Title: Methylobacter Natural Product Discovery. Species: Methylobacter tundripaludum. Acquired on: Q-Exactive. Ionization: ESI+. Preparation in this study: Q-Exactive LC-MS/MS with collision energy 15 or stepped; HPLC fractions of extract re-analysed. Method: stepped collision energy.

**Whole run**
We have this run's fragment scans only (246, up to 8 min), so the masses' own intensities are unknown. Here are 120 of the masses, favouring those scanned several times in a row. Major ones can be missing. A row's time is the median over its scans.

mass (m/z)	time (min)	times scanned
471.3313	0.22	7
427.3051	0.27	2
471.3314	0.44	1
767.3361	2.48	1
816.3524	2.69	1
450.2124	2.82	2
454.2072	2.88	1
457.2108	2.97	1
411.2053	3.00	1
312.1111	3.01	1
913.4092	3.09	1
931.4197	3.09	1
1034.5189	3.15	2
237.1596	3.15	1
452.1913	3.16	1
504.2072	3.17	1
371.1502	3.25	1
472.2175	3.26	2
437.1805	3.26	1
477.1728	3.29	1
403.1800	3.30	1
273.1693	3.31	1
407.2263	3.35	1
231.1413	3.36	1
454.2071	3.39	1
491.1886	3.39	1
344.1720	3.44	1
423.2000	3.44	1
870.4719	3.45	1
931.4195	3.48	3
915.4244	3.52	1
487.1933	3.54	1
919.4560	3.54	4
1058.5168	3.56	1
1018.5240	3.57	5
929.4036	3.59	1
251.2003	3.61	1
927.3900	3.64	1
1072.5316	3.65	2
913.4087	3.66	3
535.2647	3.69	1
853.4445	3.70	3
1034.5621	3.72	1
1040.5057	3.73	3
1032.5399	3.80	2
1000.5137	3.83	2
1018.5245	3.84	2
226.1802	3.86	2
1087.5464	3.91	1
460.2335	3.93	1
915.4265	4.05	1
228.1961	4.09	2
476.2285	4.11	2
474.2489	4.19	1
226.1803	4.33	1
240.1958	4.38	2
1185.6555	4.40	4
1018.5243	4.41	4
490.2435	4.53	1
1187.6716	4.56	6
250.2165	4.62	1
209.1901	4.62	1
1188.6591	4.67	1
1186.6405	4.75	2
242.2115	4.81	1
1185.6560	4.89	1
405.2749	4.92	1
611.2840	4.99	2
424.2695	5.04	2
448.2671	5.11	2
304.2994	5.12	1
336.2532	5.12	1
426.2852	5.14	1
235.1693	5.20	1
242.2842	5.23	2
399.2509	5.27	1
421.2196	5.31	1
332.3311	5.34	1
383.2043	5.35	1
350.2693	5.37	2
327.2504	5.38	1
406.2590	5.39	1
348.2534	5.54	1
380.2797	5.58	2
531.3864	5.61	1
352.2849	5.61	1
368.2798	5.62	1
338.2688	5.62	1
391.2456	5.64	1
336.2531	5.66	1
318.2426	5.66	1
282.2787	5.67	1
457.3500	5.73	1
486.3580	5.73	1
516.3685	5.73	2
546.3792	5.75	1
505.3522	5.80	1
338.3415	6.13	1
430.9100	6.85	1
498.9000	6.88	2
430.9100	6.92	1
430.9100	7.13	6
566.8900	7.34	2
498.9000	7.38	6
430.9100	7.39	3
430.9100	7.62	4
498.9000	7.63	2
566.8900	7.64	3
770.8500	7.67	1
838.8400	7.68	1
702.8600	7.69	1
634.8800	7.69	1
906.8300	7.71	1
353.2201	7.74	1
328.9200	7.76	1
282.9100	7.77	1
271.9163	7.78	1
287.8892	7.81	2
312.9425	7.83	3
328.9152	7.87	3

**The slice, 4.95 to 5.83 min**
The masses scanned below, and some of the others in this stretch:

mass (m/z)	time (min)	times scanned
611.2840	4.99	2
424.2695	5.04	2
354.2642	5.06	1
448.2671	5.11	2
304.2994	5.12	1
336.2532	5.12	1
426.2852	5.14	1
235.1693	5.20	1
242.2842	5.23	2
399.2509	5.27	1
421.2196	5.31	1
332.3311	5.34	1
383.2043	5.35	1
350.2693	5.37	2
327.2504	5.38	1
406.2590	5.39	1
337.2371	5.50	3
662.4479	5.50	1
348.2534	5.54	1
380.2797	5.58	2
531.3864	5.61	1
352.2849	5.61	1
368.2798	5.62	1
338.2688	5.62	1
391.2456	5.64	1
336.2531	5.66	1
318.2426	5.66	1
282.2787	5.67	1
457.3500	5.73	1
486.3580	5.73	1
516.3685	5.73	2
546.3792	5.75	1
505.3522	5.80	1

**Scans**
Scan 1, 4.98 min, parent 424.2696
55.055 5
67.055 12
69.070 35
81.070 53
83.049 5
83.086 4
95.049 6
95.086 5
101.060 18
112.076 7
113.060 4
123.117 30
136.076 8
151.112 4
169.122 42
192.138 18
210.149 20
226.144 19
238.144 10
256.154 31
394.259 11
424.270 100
C23H38NO6+; most likely C23H37NO6 as [M+H]+. No structure assigned.
Fragment ions: m/z 55.055 C4H7+ | m/z 67.055 C5H7+ | m/z 69.070 C5H9+ | m/z 81.070 C6H9+ | m/z 83.049 C5H7O+ | m/z 83.086 C6H11+ | m/z 95.049 C6H7O+ | m/z 95.086 C7H11+ | m/z 101.060 C5H9O2+ | m/z 112.076 C6H10NO+ | m/z 113.060 C6H9O2+ | m/z 123.117 C9H15+ | m/z 136.076 C8H10NO+ | m/z 151.112 C10H15O+ | m/z 169.122 C10H17O2+ | m/z 192.138 C12H18NO+ | m/z 210.149 C12H20NO2+ | m/z 226.144 C12H20NO3+ | m/z 238.144 C13H20NO3+ | m/z 256.154 C13H22NO4+ | m/z 394.259 C22H36NO5+ loss of CH2O | m/z 424.270 C23H38NO6+ precursor

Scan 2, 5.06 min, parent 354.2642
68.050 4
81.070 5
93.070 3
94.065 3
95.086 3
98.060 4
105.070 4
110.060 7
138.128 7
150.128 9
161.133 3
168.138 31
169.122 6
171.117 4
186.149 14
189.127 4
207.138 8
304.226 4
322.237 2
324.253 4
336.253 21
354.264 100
Ion formula C20H36NO4+; adduct and structure open.
Fragment ions: m/z 68.050 C4H6N+ | m/z 81.070 C6H9+ | m/z 93.070 C7H9+ | m/z 94.065 C6H8N+ | m/z 95.086 C7H11+ | m/z 98.060 C5H8NO+ | m/z 105.070 C8H9+ | m/z 110.060 C6H8NO+ | m/z 138.128 C9H16N+ | m/z 150.128 C10H16N+ | m/z 161.133 C12H17+ | m/z 168.138 C10H18NO+ | m/z 169.122 C10H17O2+ | m/z 171.117 C13H15+ | m/z 186.149 C10H20NO2+ | m/z 189.127 C13H17O+ | m/z 207.138 C13H19O2+ | m/z 304.226 C19H30NO2+ | m/z 322.237 C19H32NO3+ loss of CH4O | m/z 324.253 C19H34NO3+ loss of CH2O | m/z 336.253 C20H34NO3+ loss of H2O | m/z 354.264 C20H36NO4+ precursor

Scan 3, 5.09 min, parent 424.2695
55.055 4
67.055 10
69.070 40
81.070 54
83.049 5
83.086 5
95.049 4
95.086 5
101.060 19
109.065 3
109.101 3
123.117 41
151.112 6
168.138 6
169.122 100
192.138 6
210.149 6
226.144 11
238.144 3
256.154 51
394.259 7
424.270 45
C23H38NO6+; most likely C23H37NO6 as [M+H]+. No structure assigned.
Fragment ions: m/z 55.055 C4H7+ | m/z 67.055 C5H7+ | m/z 69.070 C5H9+ | m/z 81.070 C6H9+ | m/z 83.049 C5H7O+ | m/z 83.086 C6H11+ | m/z 95.049 C6H7O+ | m/z 95.086 C7H11+ | m/z 101.060 C5H9O2+ | m/z 123.117 C9H15+ | m/z 151.112 C10H15O+ | m/z 168.138 C10H18NO+ | m/z 169.122 C10H17O2+ | m/z 192.138 C12H18NO+ | m/z 210.149 C12H20NO2+ | m/z 226.144 C12H20NO3+ | m/z 256.154 C13H22NO4+ | m/z 394.259 C22H36NO5+ loss of CH2O | m/z 424.270 C23H38NO6+ precursor

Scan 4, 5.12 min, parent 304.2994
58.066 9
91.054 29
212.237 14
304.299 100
[M]+ of C21H38N: Benzododecinium, CCCCCCCCCCCC[N+](C)(C)Cc1ccccc1, or an isomer much like it. Class: Benzene and substituted derivatives.
Fragment ions: m/z 58.066 C3H8N+ | m/z 91.054 C7H7+ | m/z 212.237 C14H30N+ loss of C7H8 | m/z 304.299 C21H38N+ precursor

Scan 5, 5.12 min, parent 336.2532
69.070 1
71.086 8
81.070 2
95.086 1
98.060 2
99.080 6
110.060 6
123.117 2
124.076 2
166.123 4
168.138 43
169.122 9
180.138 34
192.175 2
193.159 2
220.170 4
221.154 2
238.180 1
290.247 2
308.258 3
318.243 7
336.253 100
Ion formula C20H34NO3+; adduct and structure open.
Fragment ions: m/z 71.086 C5H11+ | m/z 81.070 C6H9+ | m/z 98.060 C5H8NO+ | m/z 99.080 C6H11O+ | m/z 110.060 C6H8NO+ | m/z 124.076 C7H10NO+ | m/z 166.123 C10H16NO+ | m/z 168.138 C10H18NO+ | m/z 169.122 C10H17O2+ | m/z 180.138 C11H18NO+ | m/z 192.175 C13H22N+ | m/z 193.159 C13H21O+ | m/z 220.170 C14H22NO+ | m/z 221.154 C14H21O2+ | m/z 308.258 C19H34NO2+ loss of CO | m/z 318.243 C20H32NO2+ loss of H2O | m/z 336.253 C20H34NO3+ precursor

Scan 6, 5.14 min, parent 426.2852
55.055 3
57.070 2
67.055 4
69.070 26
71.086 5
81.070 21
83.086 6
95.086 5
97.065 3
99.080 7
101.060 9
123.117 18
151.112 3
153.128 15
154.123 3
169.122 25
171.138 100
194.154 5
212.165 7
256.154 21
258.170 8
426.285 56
Best ion formula, uncertain: C23H40NO6+.
Fragment ions: m/z 67.055 C5H7+ | m/z 69.070 C5H9+ | m/z 71.086 C5H11+ | m/z 81.070 C6H9+ | m/z 83.086 C6H11+ | m/z 95.086 C7H11+ | m/z 99.080 C6H11O+ | m/z 101.060 C5H9O2+ | m/z 123.117 C9H15+ | m/z 153.128 C10H17O+ | m/z 169.122 C10H17O2+ | m/z 171.138 C10H19O2+ | m/z 194.154 C12H20NO+ | m/z 212.165 C12H22NO2+ | m/z 256.154 C13H22NO4+ | m/z 258.170 C13H24NO4+ | m/z 426.285 C23H40NO6+ precursor

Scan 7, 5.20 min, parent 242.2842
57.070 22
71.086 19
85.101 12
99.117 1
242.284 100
Ion formula C16H36N+; adduct and structure open.
Fragment ions: m/z 57.070 C4H9+ | m/z 71.086 C5H11+ | m/z 85.101 C6H13+ | m/z 242.284 C16H36N+ precursor

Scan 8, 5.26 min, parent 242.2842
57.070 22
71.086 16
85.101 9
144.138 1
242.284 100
Ion formula C16H36N+; adduct and structure open.
Fragment ions: m/z 57.070 C4H9+ | m/z 71.086 C5H11+ | m/z 85.101 C6H13+ | m/z 242.284 C16H36N+ precursor

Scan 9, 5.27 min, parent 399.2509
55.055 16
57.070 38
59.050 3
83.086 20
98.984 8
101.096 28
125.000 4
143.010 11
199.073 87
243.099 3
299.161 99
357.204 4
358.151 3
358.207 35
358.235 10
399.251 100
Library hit: Tri(butoxyethyl)phosphate; C18H39O7P; [M+H]+; CCCCOCCOP(=O)(OCCOCCCC)OCCOCCCC.
Fragment ions: m/z 55.055 C4H7+ | m/z 57.070 C4H9+ | m/z 59.050 C3H7O+ | m/z 83.086 C6H11+ | m/z 98.984 H4O4P+ | m/z 101.096 C6H13O+ | m/z 125.000 C2H6O4P+ | m/z 143.010 C2H8O5P+ | m/z 199.073 C6H16O5P+ | m/z 243.099 C8H20O6P+ | m/z 299.161 C12H28O6P+ | m/z 399.251 C18H40O7P+ precursor

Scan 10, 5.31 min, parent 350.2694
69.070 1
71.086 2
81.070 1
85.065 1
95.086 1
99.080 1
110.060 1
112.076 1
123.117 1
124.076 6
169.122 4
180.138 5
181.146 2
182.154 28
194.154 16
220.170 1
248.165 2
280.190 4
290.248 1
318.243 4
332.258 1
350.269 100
C21H36NO3+; most likely C21H35NO3 as [M+H]+. No structure assigned.
Fragment ions: m/z 71.086 C5H11+ | m/z 85.065 C5H9O+ | m/z 99.080 C6H11O+ | m/z 124.076 C7H10NO+ | m/z 169.122 C10H17O2+ | m/z 180.138 C11H18NO+ | m/z 182.154 C11H20NO+ | m/z 194.154 C12H20NO+ | m/z 248.165 C15H22NO2+ | m/z 280.190 C16H26NO3+ loss of C5H10 | m/z 318.243 C20H32NO2+ loss of CH4O | m/z 332.258 C21H34NO2+ loss of H2O | m/z 350.269 C21H36NO3+ precursor

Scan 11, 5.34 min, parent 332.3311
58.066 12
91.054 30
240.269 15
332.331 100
[M]+ of C23H42N: Benzyl-dimethyl-tetradecylammonium, CCCCCCCCCCCCCC[N+](C)(C)Cc1ccccc1, or an isomer much like it.
Fragment ions: m/z 58.066 C3H8N+ | m/z 91.054 C7H7+ | m/z 240.269 C16H34N+ loss of C7H8 | m/z 332.331 C23H42N+ precursor

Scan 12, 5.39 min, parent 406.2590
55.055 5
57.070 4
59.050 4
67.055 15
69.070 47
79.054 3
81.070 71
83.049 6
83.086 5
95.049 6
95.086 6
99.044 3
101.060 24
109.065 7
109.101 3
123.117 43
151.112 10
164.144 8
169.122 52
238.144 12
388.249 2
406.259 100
Ion formula C23H36NO5+; adduct and structure open.
Fragment ions: m/z 55.055 C4H7+ | m/z 57.070 C4H9+ | m/z 59.050 C3H7O+ | m/z 67.055 C5H7+ | m/z 69.070 C5H9+ | m/z 81.070 C6H9+ | m/z 83.049 C5H7O+ | m/z 83.086 C6H11+ | m/z 95.049 C6H7O+ | m/z 95.086 C7H11+ | m/z 101.060 C5H9O2+ | m/z 109.065 C7H9O+ | m/z 109.101 C8H13+ | m/z 123.117 C9H15+ | m/z 151.112 C10H15O+ | m/z 164.144 C11H18N+ | m/z 169.122 C10H17O2+ | m/z 238.144 C13H20NO3+ | m/z 406.259 C23H36NO5+ precursor

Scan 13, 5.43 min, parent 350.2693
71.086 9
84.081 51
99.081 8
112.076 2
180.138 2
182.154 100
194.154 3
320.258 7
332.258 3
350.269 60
Ion formula C21H36NO3+; adduct and structure open.
Fragment ions: m/z 71.086 C5H11+ | m/z 84.081 C5H10N+ | m/z 99.081 C6H11O+ | m/z 182.154 C11H20NO+ | m/z 320.258 C20H34NO2+ loss of CH2O | m/z 350.269 C21H36NO3+ precursor

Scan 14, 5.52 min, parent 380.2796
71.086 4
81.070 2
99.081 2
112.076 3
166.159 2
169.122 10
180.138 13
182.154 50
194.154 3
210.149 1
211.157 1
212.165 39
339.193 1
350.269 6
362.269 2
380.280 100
Ion formula C22H38NO4+; adduct and structure open.
Fragment ions: m/z 71.086 C5H11+ | m/z 99.081 C6H11O+ | m/z 112.076 C6H10NO+ | m/z 166.159 C11H20N+ | m/z 169.122 C10H17O2+ | m/z 180.138 C11H18NO+ | m/z 182.154 C11H20NO+ | m/z 194.154 C12H20NO+ | m/z 212.165 C12H22NO2+ | m/z 350.269 C21H36NO3+ loss of CH2O | m/z 380.280 C22H38NO4+ precursor

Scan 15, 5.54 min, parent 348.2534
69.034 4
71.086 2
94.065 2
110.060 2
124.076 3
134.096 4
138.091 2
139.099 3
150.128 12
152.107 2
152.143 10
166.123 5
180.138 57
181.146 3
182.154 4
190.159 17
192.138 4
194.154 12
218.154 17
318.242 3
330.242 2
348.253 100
Ion formula C21H34NO3+; adduct and structure open.
Fragment ions: m/z 69.034 C4H5O+ | m/z 110.060 C6H8NO+ | m/z 124.076 C7H10NO+ | m/z 134.096 C9H12N+ | m/z 150.128 C10H16N+ | m/z 152.143 C10H18N+ | m/z 166.123 C10H16NO+ | m/z 180.138 C11H18NO+ | m/z 182.154 C11H20NO+ | m/z 190.159 C13H20N+ | m/z 192.138 C12H18NO+ | m/z 194.154 C12H20NO+ | m/z 218.154 C14H20NO+ | m/z 318.242 C20H32NO2+ loss of CH2O | m/z 330.242 C21H32NO2+ loss of H2O | m/z 348.253 C21H34NO3+ precursor

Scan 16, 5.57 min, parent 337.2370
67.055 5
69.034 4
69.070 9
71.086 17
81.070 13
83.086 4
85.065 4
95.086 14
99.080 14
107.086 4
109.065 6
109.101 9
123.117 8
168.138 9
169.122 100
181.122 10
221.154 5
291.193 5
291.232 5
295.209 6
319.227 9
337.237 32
Ion formula C20H33O4+; adduct and structure open.
Fragment ions: m/z 67.055 C5H7+ | m/z 69.034 C4H5O+ | m/z 69.070 C5H9+ | m/z 71.086 C5H11+ | m/z 81.070 C6H9+ | m/z 83.086 C6H11+ | m/z 85.065 C5H9O+ | m/z 95.086 C7H11+ | m/z 99.080 C6H11O+ | m/z 107.086 C8H11+ | m/z 109.065 C7H9O+ | m/z 109.101 C8H13+ | m/z 123.117 C9H15+ | m/z 169.122 C10H17O2+ | m/z 181.122 C11H17O2+ | m/z 221.154 C14H21O2+ | m/z 291.232 C19H31O2+ loss of CH2O2 | m/z 319.227 C20H31O3+ loss of H2O | m/z 337.237 C20H33O4+ precursor

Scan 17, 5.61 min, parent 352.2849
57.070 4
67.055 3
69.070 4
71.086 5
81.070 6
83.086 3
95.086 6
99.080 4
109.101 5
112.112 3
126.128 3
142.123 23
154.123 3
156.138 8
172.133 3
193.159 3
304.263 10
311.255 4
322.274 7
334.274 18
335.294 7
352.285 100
Ion formula C21H38NO3+; adduct and structure open.
Fragment ions: m/z 57.070 C4H9+ | m/z 67.055 C5H7+ | m/z 69.070 C5H9+ | m/z 71.086 C5H11+ | m/z 81.070 C6H9+ | m/z 83.086 C6H11+ | m/z 95.086 C7H11+ | m/z 99.080 C6H11O+ | m/z 109.101 C8H13+ | m/z 112.112 C7H14N+ | m/z 126.128 C8H16N+ | m/z 142.123 C8H16NO+ | m/z 154.123 C9H16NO+ | m/z 156.138 C9H18NO+ | m/z 172.133 C9H18NO2+ | m/z 193.159 C13H21O+ | m/z 304.263 C20H34NO+ loss of CH4O2 | m/z 322.274 C20H36NO2+ loss of CH2O | m/z 334.274 C21H36NO2+ loss of H2O | m/z 352.285 C21H38NO3+ precursor

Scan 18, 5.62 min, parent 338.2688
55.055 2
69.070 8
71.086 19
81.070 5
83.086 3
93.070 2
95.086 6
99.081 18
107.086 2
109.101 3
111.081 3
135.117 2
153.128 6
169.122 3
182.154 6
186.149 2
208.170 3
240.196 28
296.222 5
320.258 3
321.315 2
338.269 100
Ion formula C20H36NO3+; adduct and structure open.
Fragment ions: m/z 55.055 C4H7+ | m/z 69.070 C5H9+ | m/z 71.086 C5H11+ | m/z 81.070 C6H9+ | m/z 83.086 C6H11+ | m/z 93.070 C7H9+ | m/z 95.086 C7H11+ | m/z 99.081 C6H11O+ | m/z 107.086 C8H11+ | m/z 109.101 C8H13+ | m/z 111.081 C7H11O+ | m/z 135.117 C10H15+ | m/z 153.128 C10H17O+ | m/z 169.122 C10H17O2+ | m/z 182.154 C11H20NO+ | m/z 186.149 C10H20NO2+ | m/z 208.170 C13H22NO+ | m/z 240.196 C14H26NO2+ loss of C6H10O | m/z 296.222 C17H30NO3+ loss of C3H6 | m/z 320.258 C20H34NO2+ loss of H2O | m/z 338.269 C20H36NO3+ precursor

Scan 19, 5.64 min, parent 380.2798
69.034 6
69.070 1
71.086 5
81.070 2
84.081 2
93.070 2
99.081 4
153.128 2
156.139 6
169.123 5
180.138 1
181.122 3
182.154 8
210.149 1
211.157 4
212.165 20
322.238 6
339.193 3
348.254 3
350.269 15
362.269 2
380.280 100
Ion formula C22H38NO4+; adduct and structure open.
Fragment ions: m/z 69.034 C4H5O+ | m/z 69.070 C5H9+ | m/z 71.086 C5H11+ | m/z 81.070 C6H9+ | m/z 84.081 C5H10N+ | m/z 93.070 C7H9+ | m/z 99.081 C6H11O+ | m/z 153.128 C10H17O+ | m/z 156.139 C9H18NO+ | m/z 169.123 C10H17O2+ | m/z 180.138 C11H18NO+ | m/z 181.122 C11H17O2+ | m/z 182.154 C11H20NO+ | m/z 210.149 C12H20NO2+ | m/z 212.165 C12H22NO2+ | m/z 322.238 C19H32NO3+ loss of C3H6O | m/z 348.254 C21H34NO3+ loss of CH4O | m/z 350.269 C21H36NO3+ loss of CH2O | m/z 362.269 C22H36NO3+ loss of H2O | m/z 380.280 C22H38NO4+ precursor

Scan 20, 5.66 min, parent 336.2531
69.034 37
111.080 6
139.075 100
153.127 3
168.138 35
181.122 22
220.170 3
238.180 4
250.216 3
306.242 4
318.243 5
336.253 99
Ion formula C20H34NO3+; adduct and structure open.
Fragment ions: m/z 69.034 C4H5O+ | m/z 111.080 C7H11O+ | m/z 139.075 C8H11O2+ | m/z 168.138 C10H18NO+ | m/z 181.122 C11H17O2+ | m/z 318.243 C20H32NO2+ loss of H2O | m/z 336.253 C20H34NO3+ precursor

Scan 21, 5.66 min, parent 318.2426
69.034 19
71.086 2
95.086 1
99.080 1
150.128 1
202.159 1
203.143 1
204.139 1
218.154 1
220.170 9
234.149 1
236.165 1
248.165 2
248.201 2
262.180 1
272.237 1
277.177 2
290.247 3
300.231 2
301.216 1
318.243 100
C20H32NO2+; most likely C20H31NO2 as [M+H]+. No structure assigned.
Fragment ions: m/z 69.034 C4H5O+ | m/z 71.086 C5H11+ | m/z 99.080 C6H11O+ | m/z 150.128 C10H16N+ | m/z 203.143 C14H19O+ | m/z 204.139 C13H18NO+ | m/z 218.154 C14H20NO+ | m/z 220.170 C14H22NO+ loss of C6H10O | m/z 236.165 C14H22NO2+ loss of C6H10 | m/z 248.165 C15H22NO2+ loss of C5H10 | m/z 248.201 C16H26NO+ loss of C4H6O | m/z 262.180 C16H24NO2+ loss of C4H8 | m/z 290.247 C19H32NO+ loss of CO | m/z 300.231 C20H30NO+ loss of H2O | m/z 318.243 C20H32NO2+ precursor

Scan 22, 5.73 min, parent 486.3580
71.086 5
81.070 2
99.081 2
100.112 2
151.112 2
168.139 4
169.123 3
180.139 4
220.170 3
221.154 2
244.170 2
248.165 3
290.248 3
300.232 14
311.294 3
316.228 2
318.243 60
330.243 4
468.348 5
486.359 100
Ion formula C30H48NO4+; adduct and structure open.
Fragment ions: m/z 71.086 C5H11+ | m/z 99.081 C6H11O+ | m/z 168.139 C10H18NO+ | m/z 169.123 C10H17O2+ | m/z 180.139 C11H18NO+ | m/z 220.170 C14H22NO+ | m/z 248.165 C15H22NO2+ | m/z 290.248 C19H32NO+ | m/z 300.232 C20H30NO+ | m/z 311.294 C20H39O2+ | m/z 318.243 C20H32NO2+ | m/z 330.243 C21H32NO2+ | m/z 468.348 C30H46NO3+ loss of H2O | m/z 486.359 C30H48NO4+ precursor

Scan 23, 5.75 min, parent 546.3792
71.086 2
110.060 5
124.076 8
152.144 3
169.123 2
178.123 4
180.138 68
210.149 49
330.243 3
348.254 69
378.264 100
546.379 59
Ion formula C32H52NO6+; adduct and structure open. This ion alone may not settle the call.
Fragment ions: m/z 110.060 C6H8NO+ | m/z 124.076 C7H10NO+ | m/z 180.138 C11H18NO+ | m/z 210.149 C12H20NO2+ | m/z 348.254 C21H34NO3+ | m/z 378.264 C22H36NO4+ | m/z 546.379 C32H52NO6+ precursor

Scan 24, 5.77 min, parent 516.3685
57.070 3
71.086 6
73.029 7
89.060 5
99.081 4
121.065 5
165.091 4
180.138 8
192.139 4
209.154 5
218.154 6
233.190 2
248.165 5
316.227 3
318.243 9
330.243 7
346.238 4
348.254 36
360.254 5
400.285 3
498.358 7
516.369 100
Best ion formula, uncertain: C31H50NO5+.
Fragment ions: m/z 57.070 C4H9+ | m/z 71.086 C5H11+ | m/z 73.029 C3H5O2+ | m/z 99.081 C6H11O+ | m/z 121.065 C8H9O+ | m/z 165.091 C10H13O2+ | m/z 180.138 C11H18NO+ | m/z 192.139 C12H18NO+ | m/z 209.154 C13H21O2+ | m/z 218.154 C14H20NO+ | m/z 233.190 C16H25O+ | m/z 248.165 C15H22NO2+ | m/z 316.227 C20H30NO2+ | m/z 318.243 C20H32NO2+ | m/z 330.243 C21H32NO2+ | m/z 346.238 C21H32NO3+ | m/z 348.254 C21H34NO3+ | m/z 360.254 C22H34NO3+ | m/z 400.285 C25H38NO3+ | m/z 498.358 C31H48NO4+ loss of H2O | m/z 516.369 C31H50NO5+ precursor

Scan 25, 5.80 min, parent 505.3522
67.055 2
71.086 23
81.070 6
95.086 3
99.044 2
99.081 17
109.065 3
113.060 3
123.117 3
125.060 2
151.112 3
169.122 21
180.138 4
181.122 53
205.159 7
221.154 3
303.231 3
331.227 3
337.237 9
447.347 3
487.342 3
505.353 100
Ion formula C30H49O6+; adduct and structure open.
Fragment ions: m/z 71.086 C5H11+ | m/z 81.070 C6H9+ | m/z 95.086 C7H11+ | m/z 99.081 C6H11O+ | m/z 109.065 C7H9O+ | m/z 113.060 C6H9O2+ | m/z 123.117 C9H15+ | m/z 125.060 C7H9O2+ | m/z 151.112 C10H15O+ | m/z 169.122 C10H17O2+ | m/z 181.122 C11H17O2+ | m/z 205.159 C14H21O+ | m/z 221.154 C14H21O2+ | m/z 303.231 C20H31O2+ | m/z 331.227 C21H31O3+ | m/z 337.237 C20H33O4+ | m/z 447.347 C28H47O4+ loss of C2H2O2 | m/z 487.342 C30H47O5+ loss of H2O | m/z 505.353 C30H49O6+ precursor

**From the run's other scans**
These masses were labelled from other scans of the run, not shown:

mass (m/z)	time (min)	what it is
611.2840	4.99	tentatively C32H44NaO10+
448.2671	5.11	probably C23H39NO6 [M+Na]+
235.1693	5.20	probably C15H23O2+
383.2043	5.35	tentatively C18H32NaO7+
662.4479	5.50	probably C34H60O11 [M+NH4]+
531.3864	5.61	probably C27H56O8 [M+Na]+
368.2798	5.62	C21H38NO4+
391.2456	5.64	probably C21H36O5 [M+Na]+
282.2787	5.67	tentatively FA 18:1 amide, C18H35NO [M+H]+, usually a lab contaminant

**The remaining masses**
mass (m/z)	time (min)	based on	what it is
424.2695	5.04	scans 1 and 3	probably C23H37NO6 [M+H]+
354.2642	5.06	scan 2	C20H36NO4+
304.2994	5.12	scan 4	Benzododecinium or an isomer, C21H38N [M]+, usually a lab contaminant
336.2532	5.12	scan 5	C20H34NO3+
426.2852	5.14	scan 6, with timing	probably [M+H]+ of the molecule that gives 448.2671 (C23H39NO6)
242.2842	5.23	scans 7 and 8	C16H36N+
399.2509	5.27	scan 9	putatively Tri(butoxyethyl)phosphate, C18H39O7P [M+H]+, usually a lab contaminant
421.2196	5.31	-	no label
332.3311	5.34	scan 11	Benzyl-dimethyl-tetradecylammonium or an isomer, C23H42N [M]+, usually a lab contaminant
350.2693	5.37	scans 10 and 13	probably C21H35NO3 [M+H]+
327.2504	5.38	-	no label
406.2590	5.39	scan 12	C23H36NO5+
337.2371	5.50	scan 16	C20H33O4+
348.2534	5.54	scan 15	C21H34NO3+
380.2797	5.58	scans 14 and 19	C22H38NO4+
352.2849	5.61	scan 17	C21H38NO3+
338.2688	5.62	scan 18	C20H36NO3+
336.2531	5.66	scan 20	C20H34NO3+
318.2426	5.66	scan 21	probably C20H31NO2 [M+H]+
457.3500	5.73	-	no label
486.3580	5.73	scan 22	C30H48NO4+
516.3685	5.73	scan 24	tentatively C31H50NO5+
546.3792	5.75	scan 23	probably C32H52NO6+
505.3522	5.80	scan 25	C30H49O6+

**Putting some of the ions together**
- At 5.11 min, 2 masses probably come from one molecule, C23H39NO6: 448.2671 [M+Na]+ and 426.2852 [M+H]+.